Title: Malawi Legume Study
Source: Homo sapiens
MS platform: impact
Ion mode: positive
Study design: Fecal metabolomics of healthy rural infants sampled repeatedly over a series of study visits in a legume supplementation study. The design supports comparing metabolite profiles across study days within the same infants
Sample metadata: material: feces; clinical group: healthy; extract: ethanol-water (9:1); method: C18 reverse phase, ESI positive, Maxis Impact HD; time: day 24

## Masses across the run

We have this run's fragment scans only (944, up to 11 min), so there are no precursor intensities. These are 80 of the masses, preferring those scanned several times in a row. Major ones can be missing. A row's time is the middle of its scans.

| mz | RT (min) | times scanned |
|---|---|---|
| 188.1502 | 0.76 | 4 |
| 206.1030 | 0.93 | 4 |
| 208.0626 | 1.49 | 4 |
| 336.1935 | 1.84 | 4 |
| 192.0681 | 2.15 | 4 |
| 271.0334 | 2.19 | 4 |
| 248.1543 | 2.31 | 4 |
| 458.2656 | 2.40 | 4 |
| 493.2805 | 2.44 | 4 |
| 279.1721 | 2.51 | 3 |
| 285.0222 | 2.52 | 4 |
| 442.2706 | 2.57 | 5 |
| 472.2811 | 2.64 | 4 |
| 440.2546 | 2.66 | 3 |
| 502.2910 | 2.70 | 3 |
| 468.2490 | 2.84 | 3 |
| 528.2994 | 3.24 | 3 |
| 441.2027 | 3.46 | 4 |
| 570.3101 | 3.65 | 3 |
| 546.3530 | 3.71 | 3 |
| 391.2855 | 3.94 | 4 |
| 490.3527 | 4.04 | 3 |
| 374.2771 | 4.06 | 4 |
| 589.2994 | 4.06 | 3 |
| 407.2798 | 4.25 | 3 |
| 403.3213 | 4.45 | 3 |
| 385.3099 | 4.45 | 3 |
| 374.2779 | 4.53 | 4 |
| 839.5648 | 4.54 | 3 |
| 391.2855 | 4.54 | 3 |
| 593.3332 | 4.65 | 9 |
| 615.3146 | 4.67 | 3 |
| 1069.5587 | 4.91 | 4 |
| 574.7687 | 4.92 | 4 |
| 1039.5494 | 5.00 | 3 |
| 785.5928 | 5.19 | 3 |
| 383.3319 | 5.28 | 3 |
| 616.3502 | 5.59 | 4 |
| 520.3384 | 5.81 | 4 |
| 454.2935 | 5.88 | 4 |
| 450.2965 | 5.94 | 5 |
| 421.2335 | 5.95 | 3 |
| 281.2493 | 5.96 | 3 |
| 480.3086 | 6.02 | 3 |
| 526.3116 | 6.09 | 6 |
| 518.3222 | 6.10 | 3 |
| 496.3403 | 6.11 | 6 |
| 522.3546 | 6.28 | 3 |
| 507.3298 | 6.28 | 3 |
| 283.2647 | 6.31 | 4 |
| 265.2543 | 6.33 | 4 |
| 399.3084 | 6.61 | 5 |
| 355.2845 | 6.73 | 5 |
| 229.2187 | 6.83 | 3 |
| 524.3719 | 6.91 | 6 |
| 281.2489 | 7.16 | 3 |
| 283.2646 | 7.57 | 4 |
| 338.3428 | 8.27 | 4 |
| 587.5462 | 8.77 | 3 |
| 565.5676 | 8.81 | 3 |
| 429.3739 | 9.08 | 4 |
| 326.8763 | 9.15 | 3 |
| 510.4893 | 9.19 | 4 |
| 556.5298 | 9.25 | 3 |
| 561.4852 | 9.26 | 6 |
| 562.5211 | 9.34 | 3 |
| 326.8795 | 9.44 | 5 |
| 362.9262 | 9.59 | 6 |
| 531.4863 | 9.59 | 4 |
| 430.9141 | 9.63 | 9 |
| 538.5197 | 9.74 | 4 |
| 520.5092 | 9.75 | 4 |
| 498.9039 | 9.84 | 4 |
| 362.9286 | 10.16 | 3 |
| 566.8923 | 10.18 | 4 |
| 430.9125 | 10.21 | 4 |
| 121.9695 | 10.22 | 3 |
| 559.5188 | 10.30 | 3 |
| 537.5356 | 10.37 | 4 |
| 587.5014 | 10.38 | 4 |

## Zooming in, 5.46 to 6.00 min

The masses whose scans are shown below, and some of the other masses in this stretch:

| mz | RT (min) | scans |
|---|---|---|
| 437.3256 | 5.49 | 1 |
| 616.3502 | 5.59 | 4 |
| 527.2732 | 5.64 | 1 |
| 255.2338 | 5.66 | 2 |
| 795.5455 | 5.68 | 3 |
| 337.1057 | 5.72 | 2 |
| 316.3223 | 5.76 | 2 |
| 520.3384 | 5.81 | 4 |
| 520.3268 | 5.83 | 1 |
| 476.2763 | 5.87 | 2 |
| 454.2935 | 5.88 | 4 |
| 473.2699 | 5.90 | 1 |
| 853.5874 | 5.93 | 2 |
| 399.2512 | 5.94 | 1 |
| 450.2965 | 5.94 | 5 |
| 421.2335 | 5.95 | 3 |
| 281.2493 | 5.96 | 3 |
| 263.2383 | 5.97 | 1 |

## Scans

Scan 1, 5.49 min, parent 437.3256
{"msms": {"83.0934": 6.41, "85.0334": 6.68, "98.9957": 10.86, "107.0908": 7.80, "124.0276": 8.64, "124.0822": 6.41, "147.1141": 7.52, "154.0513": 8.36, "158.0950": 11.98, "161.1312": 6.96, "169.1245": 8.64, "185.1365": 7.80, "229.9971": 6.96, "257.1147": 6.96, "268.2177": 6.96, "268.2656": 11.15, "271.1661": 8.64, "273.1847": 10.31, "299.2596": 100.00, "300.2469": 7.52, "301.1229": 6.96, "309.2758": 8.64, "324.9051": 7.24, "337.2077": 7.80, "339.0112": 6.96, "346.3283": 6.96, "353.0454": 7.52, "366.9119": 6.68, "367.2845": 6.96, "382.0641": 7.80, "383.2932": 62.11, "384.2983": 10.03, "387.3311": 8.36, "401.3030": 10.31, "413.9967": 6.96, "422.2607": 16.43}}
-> Best ion formula, uncertain: C26H45O5+. Estimated probability 0.80. Class: Steroids and steroid derivatives.
Fragment ions: 401.3030 = C26H41O3+ (2 H2O lost); 383.2932 = C26H39O2+ (3 H2O lost); 367.2845 = C22H39O4+ (C4H6O lost); 299.2596 = C18H35O3+
Chance of each structure for C26H44O5 [M+H]+: CCC1C(O)C2C(CCC3(C)C2CC(O)C3C(C)CCC(=O)O)C2(C)CCC(O)CC12 (7%); CCC1C(O)C2C(CC(O)C3(C)C(C(C)CCC(=O)O)CCC23)C2(C)CCC(O)CC12 (5%); CCOC(=O)CCC(C)C1CCC2C3C(O)CC4CC(O)CCC4(C)C3CC(O)C12C (4%); Dihomocholic acid, CC(CCCCC(=O)O)C1CCC2C3C(O)CC4CC(O)CCC4(C)C3CC(O)C12C (4%); other (80%)

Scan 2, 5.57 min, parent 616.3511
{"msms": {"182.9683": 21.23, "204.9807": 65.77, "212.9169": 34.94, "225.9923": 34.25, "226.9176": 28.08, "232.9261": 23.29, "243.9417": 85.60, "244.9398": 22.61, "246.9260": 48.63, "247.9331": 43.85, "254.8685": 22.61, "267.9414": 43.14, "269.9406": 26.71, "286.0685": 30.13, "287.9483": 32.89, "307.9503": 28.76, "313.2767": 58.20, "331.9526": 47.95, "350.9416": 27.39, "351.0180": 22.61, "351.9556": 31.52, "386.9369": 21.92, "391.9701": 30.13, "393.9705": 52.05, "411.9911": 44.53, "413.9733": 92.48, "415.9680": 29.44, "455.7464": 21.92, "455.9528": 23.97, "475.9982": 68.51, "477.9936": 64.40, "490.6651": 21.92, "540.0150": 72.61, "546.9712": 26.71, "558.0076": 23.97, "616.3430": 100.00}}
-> Best ion formula, uncertain: C27H55NO12P+. This scan alone may not settle the call. Some main peaks are unassigned, so the spectrum may be mixed.

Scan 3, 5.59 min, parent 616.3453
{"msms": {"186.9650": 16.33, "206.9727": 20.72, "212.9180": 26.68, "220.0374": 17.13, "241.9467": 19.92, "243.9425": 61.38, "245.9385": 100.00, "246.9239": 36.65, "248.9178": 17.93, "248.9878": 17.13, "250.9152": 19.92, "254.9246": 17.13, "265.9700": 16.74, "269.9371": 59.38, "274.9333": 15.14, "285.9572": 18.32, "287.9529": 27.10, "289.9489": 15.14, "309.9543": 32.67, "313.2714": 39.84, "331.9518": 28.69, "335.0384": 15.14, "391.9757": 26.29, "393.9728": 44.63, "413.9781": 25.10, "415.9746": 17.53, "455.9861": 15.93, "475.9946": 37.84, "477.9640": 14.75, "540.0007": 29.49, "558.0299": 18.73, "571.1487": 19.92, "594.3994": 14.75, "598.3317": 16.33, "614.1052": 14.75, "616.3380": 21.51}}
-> Ion formula C27H55NO12P+; adduct and structure open. This scan alone may not settle the call. Some main peaks are unassigned, so the spectrum may be mixed.

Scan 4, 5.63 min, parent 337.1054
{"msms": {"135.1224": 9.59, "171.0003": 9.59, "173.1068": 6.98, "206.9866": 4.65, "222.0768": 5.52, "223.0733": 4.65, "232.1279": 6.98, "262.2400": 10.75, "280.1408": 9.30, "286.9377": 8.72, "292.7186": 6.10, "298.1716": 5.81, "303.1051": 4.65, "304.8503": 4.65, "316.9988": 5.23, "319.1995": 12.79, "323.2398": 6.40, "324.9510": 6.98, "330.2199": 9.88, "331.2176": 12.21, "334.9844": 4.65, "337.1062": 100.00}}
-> Best ion formula, uncertain: C18H18NaO5+. Another ion of the same compound would help confirm this.

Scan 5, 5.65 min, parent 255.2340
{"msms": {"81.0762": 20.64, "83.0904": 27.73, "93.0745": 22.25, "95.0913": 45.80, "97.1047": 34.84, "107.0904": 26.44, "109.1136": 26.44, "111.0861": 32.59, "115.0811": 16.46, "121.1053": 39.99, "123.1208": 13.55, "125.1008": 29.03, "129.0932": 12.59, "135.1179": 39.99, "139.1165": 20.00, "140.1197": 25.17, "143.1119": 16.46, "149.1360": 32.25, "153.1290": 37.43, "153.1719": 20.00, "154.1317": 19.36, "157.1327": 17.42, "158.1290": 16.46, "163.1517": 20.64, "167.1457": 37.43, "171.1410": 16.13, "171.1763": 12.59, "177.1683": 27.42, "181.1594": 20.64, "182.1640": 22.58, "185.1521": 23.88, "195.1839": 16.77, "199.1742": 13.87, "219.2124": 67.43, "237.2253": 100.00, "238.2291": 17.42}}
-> Best ion formula, uncertain: C16H31O2+. Some main peaks are unassigned, so the spectrum may be mixed.

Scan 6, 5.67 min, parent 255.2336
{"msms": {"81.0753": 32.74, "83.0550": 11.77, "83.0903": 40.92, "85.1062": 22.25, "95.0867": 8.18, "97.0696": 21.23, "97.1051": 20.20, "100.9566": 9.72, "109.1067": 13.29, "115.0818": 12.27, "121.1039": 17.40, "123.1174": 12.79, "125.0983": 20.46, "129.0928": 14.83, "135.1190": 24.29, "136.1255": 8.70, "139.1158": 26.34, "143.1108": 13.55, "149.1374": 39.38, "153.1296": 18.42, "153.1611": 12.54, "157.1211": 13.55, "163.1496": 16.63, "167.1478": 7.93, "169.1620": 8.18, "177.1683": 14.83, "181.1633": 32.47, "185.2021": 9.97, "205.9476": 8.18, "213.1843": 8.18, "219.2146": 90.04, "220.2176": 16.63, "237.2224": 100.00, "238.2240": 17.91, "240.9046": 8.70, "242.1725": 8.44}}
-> Ion formula C16H31O2+; adduct and structure open. Some main peaks are unassigned, so the spectrum may be mixed.

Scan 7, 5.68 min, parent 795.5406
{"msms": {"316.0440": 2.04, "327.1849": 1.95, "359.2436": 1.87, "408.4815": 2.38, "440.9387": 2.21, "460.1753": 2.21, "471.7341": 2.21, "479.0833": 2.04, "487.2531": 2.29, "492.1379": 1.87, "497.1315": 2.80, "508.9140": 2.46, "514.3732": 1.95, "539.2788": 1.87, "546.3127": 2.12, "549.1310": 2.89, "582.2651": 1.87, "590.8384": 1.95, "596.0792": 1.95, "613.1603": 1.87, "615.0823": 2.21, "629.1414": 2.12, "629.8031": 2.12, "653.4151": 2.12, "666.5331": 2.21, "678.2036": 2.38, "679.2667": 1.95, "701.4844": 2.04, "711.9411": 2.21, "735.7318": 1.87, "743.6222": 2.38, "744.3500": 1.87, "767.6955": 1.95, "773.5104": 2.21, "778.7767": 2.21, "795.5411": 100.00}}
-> Best ion formula, uncertain: C39H80NaO14+. Another ion of the same compound would help confirm this.

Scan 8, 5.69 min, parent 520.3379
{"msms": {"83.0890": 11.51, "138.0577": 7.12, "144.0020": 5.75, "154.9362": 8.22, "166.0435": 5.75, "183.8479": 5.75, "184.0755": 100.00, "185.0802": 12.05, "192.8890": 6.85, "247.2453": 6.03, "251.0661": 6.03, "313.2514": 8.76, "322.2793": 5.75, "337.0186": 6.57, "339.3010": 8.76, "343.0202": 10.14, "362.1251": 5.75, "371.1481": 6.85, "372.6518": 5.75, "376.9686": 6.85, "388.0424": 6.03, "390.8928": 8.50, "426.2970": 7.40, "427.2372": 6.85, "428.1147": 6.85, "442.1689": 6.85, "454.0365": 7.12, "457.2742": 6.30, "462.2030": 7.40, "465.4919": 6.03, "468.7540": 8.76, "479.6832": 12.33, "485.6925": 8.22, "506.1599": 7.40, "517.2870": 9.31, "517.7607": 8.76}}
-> A weak lead: LPC 18:2, C26H50NO7P, [M+H]+. Estimated probability 0.56.
Fragment ions: 457.2742 = C24H42O6P+; 426.2970 = C20H45NO6P+ (C6H6O lost); 251.0661 = C9H16O6P+; 184.0755 = C12H10NO+

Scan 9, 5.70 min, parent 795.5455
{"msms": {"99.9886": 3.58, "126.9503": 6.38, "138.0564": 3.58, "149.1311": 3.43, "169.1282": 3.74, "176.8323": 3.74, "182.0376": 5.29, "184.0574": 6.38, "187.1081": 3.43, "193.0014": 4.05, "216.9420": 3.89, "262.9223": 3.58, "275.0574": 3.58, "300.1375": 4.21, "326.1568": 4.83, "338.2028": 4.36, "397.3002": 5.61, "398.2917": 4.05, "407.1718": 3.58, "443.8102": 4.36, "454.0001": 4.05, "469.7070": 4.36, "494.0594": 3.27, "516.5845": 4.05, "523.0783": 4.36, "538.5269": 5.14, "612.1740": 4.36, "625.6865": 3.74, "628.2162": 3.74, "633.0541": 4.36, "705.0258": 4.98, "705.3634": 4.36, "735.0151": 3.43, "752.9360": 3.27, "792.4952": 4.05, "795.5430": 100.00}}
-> Ion formula C39H80NaO14+; adduct and structure open. Another ion of the same compound would help confirm this.

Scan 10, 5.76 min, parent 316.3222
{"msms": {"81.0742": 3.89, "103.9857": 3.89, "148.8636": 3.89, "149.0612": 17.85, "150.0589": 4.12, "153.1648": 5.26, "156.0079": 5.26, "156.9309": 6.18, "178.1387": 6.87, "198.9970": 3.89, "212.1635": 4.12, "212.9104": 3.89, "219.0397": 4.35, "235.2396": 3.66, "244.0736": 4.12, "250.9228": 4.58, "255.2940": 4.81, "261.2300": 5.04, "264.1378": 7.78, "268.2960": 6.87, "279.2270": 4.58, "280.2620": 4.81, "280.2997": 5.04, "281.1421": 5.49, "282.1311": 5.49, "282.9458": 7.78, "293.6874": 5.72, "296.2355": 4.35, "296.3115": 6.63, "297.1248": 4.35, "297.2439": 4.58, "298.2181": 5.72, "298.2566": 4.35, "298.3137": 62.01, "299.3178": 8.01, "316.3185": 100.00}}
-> Best ion formula, uncertain: C19H42NO2+.

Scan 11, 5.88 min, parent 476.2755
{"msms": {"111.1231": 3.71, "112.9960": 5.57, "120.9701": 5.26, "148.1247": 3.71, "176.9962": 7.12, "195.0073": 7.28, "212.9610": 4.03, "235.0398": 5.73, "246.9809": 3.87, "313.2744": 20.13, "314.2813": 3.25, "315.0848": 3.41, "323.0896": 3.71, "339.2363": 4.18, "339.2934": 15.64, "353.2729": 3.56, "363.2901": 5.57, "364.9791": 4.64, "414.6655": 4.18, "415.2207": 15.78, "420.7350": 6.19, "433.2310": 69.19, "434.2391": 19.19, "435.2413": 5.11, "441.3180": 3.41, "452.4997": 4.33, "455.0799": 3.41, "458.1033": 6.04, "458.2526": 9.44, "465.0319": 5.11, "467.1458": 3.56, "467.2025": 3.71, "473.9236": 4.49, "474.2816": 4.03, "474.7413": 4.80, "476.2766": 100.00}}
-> A weak lead: LPE 16:0, C21H44NO7P, [M+Na]+. Estimated probability 0.51.
Fragment ions: 476.2766 = precursor; 433.2310 = C19H39NaO7P+ (C2H5N lost); 415.2207 = C19H37NaO6P+ (C2H7NO lost); 313.2744 = C19H37O3+

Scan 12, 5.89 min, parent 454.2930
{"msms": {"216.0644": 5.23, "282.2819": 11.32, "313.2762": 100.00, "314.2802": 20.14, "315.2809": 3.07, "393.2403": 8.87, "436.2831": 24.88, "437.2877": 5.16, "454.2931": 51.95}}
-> Elutes with scan 11, and together they fit one molecule, C21H44NO7P, as [M+Na]+ there and [M+H]+ here. Level 3: LPE 16:0 | C21H44NO7P | [M+H]+. Branching and the place of the chain on the backbone are not determined.
Fragment ions: 454.2931 = precursor; 436.2831 = C21H43NO6P+ (H2O lost); 393.2403 = C19H38O6P+ (C2H7NO lost); 313.2762 = C19H37O3+

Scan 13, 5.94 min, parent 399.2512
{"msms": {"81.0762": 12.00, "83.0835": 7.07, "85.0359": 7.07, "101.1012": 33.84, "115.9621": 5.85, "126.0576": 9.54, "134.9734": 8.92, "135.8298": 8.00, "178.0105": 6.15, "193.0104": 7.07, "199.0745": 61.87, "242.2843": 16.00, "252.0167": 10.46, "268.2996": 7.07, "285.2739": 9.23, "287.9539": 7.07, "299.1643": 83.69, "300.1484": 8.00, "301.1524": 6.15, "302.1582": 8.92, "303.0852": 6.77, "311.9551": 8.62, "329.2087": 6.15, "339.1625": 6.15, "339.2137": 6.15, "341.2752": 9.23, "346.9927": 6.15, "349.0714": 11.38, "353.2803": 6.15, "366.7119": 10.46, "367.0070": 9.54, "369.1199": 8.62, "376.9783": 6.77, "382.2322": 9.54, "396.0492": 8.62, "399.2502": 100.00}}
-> Tentatively Tri(butoxyethyl)phosphate, CCCCOCCOP(=O)(OCCOCCCC)OCCOCCCC or a related isomer (C18H39O7P, [M+H]+).

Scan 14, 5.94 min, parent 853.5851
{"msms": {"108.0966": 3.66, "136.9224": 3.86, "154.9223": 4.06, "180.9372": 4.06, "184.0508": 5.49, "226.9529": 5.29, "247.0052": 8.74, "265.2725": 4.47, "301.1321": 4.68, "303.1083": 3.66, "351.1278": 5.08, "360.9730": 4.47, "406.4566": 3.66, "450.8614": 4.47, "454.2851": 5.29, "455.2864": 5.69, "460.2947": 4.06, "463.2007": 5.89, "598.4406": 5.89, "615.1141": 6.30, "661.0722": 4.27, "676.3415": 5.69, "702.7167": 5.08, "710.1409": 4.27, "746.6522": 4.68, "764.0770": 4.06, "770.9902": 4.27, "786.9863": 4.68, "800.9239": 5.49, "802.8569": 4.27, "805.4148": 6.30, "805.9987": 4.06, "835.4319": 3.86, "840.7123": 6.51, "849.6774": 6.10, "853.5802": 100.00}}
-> Ion formula C42H86NaO15+; adduct and structure open. Another ion of the same compound would help confirm this.

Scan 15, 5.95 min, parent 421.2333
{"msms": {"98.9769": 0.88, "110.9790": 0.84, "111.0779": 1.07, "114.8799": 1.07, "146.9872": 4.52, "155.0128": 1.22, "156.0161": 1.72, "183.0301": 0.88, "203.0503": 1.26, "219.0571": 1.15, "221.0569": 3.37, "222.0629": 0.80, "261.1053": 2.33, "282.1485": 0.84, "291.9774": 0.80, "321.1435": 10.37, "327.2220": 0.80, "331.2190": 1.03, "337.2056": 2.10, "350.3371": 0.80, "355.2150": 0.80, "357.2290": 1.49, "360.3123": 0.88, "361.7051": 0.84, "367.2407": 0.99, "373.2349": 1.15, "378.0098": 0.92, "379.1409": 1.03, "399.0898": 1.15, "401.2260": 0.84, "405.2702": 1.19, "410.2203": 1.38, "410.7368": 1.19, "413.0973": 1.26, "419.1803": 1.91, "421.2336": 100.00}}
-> Comes out with scan 13, and together they fit one molecule, C18H39O7P, as [M+H]+ there and [M+Na]+ here. Tentatively Tri(butoxyethyl)phosphate, CCCCOCCOP(=O)(OCCOCCCC)OCCOCCCC (C18H39O7P, [M+Na]+).

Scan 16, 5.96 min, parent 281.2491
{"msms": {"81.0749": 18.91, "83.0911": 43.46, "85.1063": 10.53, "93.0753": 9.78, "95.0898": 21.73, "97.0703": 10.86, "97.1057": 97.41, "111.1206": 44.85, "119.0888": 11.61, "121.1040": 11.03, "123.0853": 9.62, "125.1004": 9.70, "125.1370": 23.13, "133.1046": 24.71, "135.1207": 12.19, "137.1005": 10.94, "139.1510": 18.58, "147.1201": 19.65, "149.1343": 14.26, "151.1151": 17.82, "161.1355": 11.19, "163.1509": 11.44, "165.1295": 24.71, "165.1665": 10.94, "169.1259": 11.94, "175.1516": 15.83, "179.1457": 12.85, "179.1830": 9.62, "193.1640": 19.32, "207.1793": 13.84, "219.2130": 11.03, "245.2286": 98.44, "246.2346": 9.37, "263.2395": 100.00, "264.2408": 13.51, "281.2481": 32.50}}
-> Ion formula C18H33O2+; adduct and structure open. This scan alone may not settle the call. Some main peaks are unassigned, so the spectrum may be mixed.

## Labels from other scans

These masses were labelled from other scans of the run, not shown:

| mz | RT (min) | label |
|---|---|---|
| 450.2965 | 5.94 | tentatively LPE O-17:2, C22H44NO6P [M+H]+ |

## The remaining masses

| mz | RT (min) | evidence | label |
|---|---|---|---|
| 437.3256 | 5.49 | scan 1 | tentatively C26H45O5+ |
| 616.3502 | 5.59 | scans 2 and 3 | tentatively C27H55NO12P+ (the spectrum may be mixed) |
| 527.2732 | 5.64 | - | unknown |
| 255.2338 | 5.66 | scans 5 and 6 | tentatively C16H31O2+ (the spectrum may be mixed) |
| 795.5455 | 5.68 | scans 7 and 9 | tentatively C39H80NaO14+ |
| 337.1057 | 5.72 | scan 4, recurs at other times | tentatively C18H18NaO5+ (perhaps background, or a peak's tail) |
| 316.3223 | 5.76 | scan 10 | tentatively C19H42NO2+ |
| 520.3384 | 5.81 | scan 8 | tentatively LPC 18:2, C26H50NO7P [M+H]+ |
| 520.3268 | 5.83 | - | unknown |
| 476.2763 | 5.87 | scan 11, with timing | probably [M+Na]+ of the molecule that gives 454.2935 (LPE 16:0) |
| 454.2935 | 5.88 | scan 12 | LPE 16:0, C21H44NO7P [M+H]+ |
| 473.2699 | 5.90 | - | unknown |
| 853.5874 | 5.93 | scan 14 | probably C42H86NaO15+ |
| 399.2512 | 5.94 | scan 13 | tentatively Tri(butoxyethyl)phosphate or an isomer, C18H39O7P [M+H]+, usually a lab contaminant |
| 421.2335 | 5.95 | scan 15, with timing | probably [M+Na]+ of the molecule that gives 399.2512 (tentatively Tri(butoxyethyl)phosphate or an isomer), usually a lab contaminant |
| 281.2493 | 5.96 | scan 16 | probably C18H33O2+ (the spectrum may be mixed) |
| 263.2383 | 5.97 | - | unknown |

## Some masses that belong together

- At 5.88 min, 2 masses probably come from one molecule, LPE 16:0 (C21H44NO7P): 454.2935 [M+H]+ and 476.2763 [M+Na]+.
- At 5.94 min, 2 masses probably come from one molecule, tentatively Tri(butoxyethyl)phosphate or an isomer (C18H39O7P), usually a lab contaminant: 399.2512 [M+H]+ and 421.2335 [M+Na]+.